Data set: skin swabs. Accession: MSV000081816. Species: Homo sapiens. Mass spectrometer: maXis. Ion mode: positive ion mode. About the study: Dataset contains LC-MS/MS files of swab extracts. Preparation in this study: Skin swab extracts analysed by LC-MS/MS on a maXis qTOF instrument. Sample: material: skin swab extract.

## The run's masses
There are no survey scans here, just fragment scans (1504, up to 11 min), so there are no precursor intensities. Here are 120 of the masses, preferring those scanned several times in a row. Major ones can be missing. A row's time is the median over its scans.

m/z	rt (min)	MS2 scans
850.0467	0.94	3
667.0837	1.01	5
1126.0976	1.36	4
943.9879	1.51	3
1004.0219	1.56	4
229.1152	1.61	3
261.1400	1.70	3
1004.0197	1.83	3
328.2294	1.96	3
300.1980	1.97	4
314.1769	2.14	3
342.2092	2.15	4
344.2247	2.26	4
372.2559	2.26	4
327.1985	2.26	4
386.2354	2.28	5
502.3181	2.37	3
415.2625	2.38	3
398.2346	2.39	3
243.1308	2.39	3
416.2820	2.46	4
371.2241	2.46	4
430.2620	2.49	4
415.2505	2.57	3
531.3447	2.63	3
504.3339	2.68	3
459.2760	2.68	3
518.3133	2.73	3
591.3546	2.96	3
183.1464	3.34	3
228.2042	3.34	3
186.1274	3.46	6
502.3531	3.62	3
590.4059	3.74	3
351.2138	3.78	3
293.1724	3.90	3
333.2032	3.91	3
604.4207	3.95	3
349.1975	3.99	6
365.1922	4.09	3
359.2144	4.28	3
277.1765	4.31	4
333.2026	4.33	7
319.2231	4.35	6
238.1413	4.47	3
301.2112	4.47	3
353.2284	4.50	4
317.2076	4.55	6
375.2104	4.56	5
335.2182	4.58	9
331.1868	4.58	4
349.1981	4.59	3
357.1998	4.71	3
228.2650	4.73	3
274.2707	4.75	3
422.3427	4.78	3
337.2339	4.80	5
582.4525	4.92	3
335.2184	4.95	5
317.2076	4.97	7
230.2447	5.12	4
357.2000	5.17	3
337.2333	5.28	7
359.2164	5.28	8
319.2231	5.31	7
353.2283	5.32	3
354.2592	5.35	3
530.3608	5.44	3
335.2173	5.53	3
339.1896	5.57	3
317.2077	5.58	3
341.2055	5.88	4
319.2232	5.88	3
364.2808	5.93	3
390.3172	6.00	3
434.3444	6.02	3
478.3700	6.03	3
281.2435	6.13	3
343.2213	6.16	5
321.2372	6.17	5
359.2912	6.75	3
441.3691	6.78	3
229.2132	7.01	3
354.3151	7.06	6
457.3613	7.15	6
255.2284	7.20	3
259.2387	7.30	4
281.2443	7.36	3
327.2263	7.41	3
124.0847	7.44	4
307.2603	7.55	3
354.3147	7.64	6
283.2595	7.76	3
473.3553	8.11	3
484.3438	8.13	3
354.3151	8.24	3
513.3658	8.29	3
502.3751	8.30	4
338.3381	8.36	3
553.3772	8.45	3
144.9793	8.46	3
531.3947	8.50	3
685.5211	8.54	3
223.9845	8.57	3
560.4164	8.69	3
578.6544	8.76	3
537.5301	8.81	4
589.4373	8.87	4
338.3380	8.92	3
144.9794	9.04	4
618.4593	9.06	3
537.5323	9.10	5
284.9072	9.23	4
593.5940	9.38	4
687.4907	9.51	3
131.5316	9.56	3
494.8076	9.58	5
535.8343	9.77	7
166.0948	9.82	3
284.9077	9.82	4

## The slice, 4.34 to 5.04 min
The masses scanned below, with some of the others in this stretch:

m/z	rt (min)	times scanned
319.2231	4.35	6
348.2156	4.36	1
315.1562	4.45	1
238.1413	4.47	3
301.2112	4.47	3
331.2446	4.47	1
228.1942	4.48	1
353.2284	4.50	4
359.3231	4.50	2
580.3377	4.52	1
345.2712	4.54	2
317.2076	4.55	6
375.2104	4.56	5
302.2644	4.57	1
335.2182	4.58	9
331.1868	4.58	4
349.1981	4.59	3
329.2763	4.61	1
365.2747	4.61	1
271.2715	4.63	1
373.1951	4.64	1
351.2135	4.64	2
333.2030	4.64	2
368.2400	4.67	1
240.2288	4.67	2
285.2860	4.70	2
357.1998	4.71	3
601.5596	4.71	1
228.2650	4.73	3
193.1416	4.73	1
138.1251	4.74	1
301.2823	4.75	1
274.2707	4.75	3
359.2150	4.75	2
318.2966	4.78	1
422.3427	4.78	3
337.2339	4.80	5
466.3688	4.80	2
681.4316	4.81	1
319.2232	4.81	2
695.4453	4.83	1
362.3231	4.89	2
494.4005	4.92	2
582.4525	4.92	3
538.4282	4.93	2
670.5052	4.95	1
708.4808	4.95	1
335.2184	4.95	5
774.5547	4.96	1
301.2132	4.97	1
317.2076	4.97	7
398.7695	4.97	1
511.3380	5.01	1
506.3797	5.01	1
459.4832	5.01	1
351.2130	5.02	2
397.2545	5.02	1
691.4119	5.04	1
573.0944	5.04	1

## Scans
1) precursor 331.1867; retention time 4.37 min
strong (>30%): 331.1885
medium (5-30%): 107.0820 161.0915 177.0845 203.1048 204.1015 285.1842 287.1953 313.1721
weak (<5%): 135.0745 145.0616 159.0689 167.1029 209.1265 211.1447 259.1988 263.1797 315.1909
The ion is C20H27O4+. This scan alone may not settle the call.

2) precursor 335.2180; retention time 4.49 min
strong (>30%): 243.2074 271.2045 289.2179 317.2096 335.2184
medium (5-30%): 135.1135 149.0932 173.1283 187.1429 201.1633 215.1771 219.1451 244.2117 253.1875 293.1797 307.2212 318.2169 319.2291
Best ion formula, uncertain: C20H31O4+.
Peak formulas, by exact mass: 201.1633 C15H21+ | 215.1771 C16H23+ | 271.2045 C19H27O+ (loss of CH2O2 + H2O) | 289.2179 C19H29O2+ (loss of CH2O2) | 317.2096 C20H29O3+ (loss of H2O) | 335.2184 precursor

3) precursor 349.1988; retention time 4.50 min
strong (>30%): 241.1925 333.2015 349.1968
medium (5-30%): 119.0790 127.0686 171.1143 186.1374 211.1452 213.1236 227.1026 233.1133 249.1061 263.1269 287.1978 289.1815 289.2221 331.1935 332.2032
Best ion formula, uncertain: C20H29O5+. This scan alone may not settle the call. Some main peaks are unassigned, so the spectrum may be mixed.

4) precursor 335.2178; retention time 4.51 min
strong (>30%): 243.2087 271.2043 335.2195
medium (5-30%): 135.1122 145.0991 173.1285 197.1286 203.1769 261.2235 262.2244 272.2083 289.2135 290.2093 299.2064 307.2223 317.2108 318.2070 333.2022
The ion is C20H31O4+. This scan alone may not settle the call.

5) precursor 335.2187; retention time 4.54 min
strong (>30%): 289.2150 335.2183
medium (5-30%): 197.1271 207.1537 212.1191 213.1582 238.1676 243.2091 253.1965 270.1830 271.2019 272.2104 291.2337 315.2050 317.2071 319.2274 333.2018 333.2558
Best ion formula, uncertain: C20H31O4+.

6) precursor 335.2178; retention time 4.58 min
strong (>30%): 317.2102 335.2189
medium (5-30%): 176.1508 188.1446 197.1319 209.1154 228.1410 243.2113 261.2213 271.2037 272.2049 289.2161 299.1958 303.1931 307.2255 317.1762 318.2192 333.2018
The ion is C20H31O4+. This scan alone may not settle the call.
Peak formulas, by exact mass: 209.1154 C12H17O3+ | 243.2113 C18H27+ (loss of C2H4O4) | 261.2213 C18H29O+ (loss of C2H2O3) | 271.2037 C19H27O+ (loss of CH2O2 + H2O) | 289.2161 C19H29O2+ (loss of CH2O2) | 303.1931 C19H27O3+ (loss of CH4O) | 307.2255 C19H31O3+ (loss of CO) | 317.2102 C20H29O3+ (loss of H2O) | 335.2189 precursor

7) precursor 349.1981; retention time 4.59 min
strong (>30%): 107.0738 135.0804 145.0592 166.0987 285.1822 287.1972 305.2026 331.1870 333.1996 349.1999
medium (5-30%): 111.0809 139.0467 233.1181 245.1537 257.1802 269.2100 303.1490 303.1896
Best ion formula, uncertain: C20H29O5+. This scan alone may not settle the call.

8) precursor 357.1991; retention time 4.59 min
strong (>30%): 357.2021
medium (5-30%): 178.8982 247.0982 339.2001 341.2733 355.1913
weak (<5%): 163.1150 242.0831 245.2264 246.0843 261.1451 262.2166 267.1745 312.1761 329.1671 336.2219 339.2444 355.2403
Best ion formula, uncertain: C20H30NaO4+. This ion alone may not settle the call.

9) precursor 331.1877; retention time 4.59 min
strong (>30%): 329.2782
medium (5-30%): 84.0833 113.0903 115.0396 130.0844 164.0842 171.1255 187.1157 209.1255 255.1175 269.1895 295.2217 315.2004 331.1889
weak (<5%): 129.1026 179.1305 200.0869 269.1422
Best ion formula, uncertain: C20H27O4+. This scan alone may not settle the call. Some main peaks are unassigned, so the spectrum may be mixed.

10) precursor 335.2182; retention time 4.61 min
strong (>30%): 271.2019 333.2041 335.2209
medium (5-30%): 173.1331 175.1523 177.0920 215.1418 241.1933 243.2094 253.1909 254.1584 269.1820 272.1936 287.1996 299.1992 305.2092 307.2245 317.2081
The ion is C20H31O4+. This scan alone may not settle the call.

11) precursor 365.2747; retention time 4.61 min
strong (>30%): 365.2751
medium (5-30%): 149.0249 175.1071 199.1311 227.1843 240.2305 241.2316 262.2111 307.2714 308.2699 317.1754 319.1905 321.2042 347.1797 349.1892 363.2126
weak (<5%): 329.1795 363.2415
Best ion formula, uncertain: C19H38N2NaO3+. This scan alone may not settle the call.

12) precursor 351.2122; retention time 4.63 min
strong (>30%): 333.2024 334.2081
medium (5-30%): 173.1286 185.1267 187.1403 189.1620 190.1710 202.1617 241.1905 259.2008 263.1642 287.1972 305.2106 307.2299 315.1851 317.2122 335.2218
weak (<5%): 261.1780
Likely formula C20H30O5 ([M+H]+, ion C20H31O5+). This scan alone may not settle the call.
Peak formulas, by exact mass: 189.1620 C14H21+ | 263.1642 C16H23O3+ (loss of C4H8O2) | 287.1972 C19H27O2+ (loss of CH2O2 + H2O) | 305.2106 C19H29O3+ (loss of CH2O2) | 307.2299 C19H31O3+ (loss of CO2) | 333.2024 C20H29O4+ (loss of H2O)

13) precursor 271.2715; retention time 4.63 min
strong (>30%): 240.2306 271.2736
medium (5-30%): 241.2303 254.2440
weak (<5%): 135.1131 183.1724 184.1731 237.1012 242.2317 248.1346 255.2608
Best ion formula, uncertain: C16H35N2O+. This scan alone may not settle the call.
Peak formulas, by exact mass: 183.1724 C12H23O+ (loss of C4H12N2) | 240.2306 C15H30NO+ (loss of CH5N) | 271.2736 precursor

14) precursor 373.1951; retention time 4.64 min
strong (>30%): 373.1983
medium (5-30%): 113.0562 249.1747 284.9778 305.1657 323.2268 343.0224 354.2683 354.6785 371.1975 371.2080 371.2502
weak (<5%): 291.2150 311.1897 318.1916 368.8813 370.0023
Appears at about the same time as scan 12, and together they fit one molecule, C20H30O5, as [M+H]+ there and [M+Na]+ here. That would make the ion C20H30NaO5+.

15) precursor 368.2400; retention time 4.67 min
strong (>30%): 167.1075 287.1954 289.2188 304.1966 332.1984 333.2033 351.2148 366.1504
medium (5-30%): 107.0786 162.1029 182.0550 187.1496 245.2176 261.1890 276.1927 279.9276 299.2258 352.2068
Elutes with scan 12, and together they fit one molecule, C20H30O5, as [M+H]+ there and [M+NH4]+ here. The ion is then C20H34NO5+.
Peak formulas, by exact mass: 167.1075 C10H15O2+ | 187.1496 C14H19+ | 289.2188 C19H29O2+ (loss of CH5NO3) | 333.2033 C20H29O4+ (loss of H2O + NH3) | 351.2148 C20H31O5+ (loss of NH3)

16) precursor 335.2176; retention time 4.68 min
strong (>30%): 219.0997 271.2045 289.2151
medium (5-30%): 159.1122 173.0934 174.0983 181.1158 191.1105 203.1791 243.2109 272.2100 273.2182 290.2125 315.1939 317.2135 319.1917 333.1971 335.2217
Likely formula C20H30O4 ([M+H]+, ion C20H31O4+). This scan alone may not settle the call.
Peak formulas, by exact mass: 203.1791 C15H23+ | 219.0997 C13H15O3+ | 243.2109 C18H27+ (loss of C2H4O4) | 271.2045 C19H27O+ (loss of CH2O2 + H2O) | 273.2182 C19H29O+ (loss of CH2O3) | 289.2151 C19H29O2+ (loss of CH2O2) | 317.2135 C20H29O3+ (loss of H2O) | 319.1917 C19H27O4+ (loss of CH4) | 335.2217 precursor

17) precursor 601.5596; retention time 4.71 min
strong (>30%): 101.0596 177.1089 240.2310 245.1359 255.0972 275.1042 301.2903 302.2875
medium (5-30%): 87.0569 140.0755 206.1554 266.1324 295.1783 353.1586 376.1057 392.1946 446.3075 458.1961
Best ion formula, uncertain: C34H73N4O4+. This scan alone may not settle the call.

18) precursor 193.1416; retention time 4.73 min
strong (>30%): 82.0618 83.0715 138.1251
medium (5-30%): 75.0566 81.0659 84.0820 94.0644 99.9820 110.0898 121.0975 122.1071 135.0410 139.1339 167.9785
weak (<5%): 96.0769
Small ions: 84.0820 C5H10N+. Often a marker: 84.0820 (lysine or pipecolate immonium); isomers are possible.

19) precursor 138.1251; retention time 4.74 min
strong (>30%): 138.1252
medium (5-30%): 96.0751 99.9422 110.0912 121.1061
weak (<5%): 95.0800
Best ion formula, uncertain: C7H17NNa+. This scan alone may not settle the call.

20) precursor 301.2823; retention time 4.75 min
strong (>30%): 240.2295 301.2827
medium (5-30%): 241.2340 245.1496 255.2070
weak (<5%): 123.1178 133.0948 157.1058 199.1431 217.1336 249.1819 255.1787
Best ion formula, uncertain: C17H37N2O2+.
Peak formulas, by exact mass: 123.1178 C9H15+ | 240.2295 C15H30NO+ (loss of C2H7NO) | 301.2827 precursor
Ranked candidates for C17H36N2O2 [M+H]+: lauramidopropyl dimethylamine oxide, CCCCCCCCCCCC(=O)NCCC[N+](C)(C)[O-]: 0.19 | N-[3-(2-hydroxyethylamino)propyl]dodecanamide, CCCCCCCCCCCC(=O)NCCCNCCO: 0.05 | N-[2-(2-hydroxyethylamino)ethyl]tridecanamide, CCCCCCCCCCCCC(=O)NCCNCCO: 0.04 | something else: 0.72

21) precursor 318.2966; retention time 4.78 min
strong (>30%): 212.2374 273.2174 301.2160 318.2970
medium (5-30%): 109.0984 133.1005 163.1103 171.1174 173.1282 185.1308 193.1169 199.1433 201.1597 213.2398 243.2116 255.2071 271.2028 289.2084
Best ion formula, uncertain: C18H40NO3+.

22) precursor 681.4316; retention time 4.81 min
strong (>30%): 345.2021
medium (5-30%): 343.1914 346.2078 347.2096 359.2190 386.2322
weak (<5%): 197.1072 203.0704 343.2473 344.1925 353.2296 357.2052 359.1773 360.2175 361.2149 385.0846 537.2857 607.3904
Ranked ion formulas (unconfirmed): C34H66O11P+ 0.12.

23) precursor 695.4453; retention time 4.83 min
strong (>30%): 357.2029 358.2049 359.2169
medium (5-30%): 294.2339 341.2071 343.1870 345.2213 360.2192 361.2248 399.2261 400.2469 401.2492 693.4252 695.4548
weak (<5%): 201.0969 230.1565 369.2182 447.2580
Best ion formula, uncertain: C40H64NaO8+. This scan alone may not settle the call.

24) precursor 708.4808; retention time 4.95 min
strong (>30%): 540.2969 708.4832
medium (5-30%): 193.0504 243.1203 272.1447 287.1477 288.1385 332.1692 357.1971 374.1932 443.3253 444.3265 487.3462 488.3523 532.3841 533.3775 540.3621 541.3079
Ranked ion formulas (unconfirmed): C36H71NO10P+ 0.22.

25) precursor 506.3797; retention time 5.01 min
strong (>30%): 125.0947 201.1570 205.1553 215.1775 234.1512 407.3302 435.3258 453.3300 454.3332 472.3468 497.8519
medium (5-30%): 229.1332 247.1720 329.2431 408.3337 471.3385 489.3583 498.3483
Best ion formula, uncertain: C30H52NO5+. This scan alone may not settle the call. Some main peaks are unassigned, so the spectrum may be mixed.

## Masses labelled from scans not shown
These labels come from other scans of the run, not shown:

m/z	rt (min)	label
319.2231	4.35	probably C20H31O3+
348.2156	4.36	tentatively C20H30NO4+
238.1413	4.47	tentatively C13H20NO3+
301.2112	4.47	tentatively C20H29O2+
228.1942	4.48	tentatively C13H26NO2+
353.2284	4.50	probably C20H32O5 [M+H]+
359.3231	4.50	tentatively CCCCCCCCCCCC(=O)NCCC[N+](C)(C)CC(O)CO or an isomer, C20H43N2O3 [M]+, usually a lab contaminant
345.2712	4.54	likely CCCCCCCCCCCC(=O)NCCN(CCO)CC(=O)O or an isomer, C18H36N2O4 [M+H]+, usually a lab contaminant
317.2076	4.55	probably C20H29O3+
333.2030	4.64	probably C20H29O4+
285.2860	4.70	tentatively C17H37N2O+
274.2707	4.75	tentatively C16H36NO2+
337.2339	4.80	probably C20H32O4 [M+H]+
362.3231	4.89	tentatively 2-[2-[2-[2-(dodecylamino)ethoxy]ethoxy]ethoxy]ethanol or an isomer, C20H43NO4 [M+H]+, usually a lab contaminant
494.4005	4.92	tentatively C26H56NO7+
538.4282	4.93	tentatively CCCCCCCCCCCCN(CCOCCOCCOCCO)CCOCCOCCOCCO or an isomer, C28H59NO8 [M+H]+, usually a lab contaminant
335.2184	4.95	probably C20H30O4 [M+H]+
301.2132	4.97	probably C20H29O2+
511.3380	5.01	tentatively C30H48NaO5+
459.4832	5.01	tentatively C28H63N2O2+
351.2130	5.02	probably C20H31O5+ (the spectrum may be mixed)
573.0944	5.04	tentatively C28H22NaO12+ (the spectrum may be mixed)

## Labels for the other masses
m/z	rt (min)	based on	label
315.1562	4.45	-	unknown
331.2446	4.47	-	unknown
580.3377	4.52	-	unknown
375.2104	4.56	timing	probably [M+Na]+ of the molecule that gives 353.2284 (C20H32O5)
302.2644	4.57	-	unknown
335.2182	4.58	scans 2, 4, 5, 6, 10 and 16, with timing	probably [M+H-H2O]+ of the molecule that gives 353.2284 (C20H32O5)
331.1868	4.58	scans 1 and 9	probably C20H27O4+
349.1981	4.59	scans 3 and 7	tentatively C20H29O5+ (the spectrum may be mixed)
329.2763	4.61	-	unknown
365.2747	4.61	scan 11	tentatively C19H38N2NaO3+
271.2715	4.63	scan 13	tentatively C16H35N2O+
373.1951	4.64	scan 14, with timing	probably [M+Na]+ of the molecule that gives 351.2135 (C20H30O5)
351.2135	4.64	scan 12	probably C20H30O5 [M+H]+
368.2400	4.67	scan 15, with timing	probably [M+NH4]+ of the molecule that gives 351.2135 (C20H30O5)
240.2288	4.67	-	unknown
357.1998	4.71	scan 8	tentatively C20H30NaO4+
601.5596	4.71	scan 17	tentatively C34H73N4O4+
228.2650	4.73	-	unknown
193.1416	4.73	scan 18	unknown
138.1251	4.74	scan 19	tentatively C7H17NNa+
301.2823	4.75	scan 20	tentatively C17H37N2O2+
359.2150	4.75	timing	probably [M+Na]+ of the molecule that gives 337.2339 (C20H32O4)
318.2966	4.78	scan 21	tentatively C18H40NO3+
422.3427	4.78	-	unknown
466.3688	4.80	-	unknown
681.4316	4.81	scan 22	unknown
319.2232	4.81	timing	probably [M+H-H2O]+ of the molecule that gives 337.2339 (C20H32O4)
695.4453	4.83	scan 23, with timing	probably [2M+Na]+ of the molecule that gives 337.2339 (C20H32O4)
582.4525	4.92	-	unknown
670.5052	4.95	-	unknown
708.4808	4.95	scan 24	unknown
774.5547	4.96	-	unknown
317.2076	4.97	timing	probably [M+H-H2O]+ of the molecule that gives 335.2184 (C20H30O4)
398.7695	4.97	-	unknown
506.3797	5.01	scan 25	tentatively C30H52NO5+ (the spectrum may be mixed)
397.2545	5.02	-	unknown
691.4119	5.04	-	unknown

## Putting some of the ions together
- At 4.50 min, 3 masses probably come from one molecule, C20H32O5: 353.2284 [M+H]+, 375.2104 [M+Na]+ and 335.2182 [M+H-H2O]+.
- At 4.64 min, 3 masses probably come from one molecule, C20H30O5: 351.2135 [M+H]+, 373.1951 [M+Na]+ and 368.2400 [M+NH4]+.
- At 4.80 min, 4 masses probably come from one molecule, C20H32O4: 337.2339 [M+H]+, 359.2150 [M+Na]+, 319.2232 [M+H-H2O]+ and 695.4453 [2M+Na]+.
- At 4.95 min, 2 masses probably come from one molecule, C20H30O4: 335.2184 [M+H]+ and 317.2076 [M+H-H2O]+.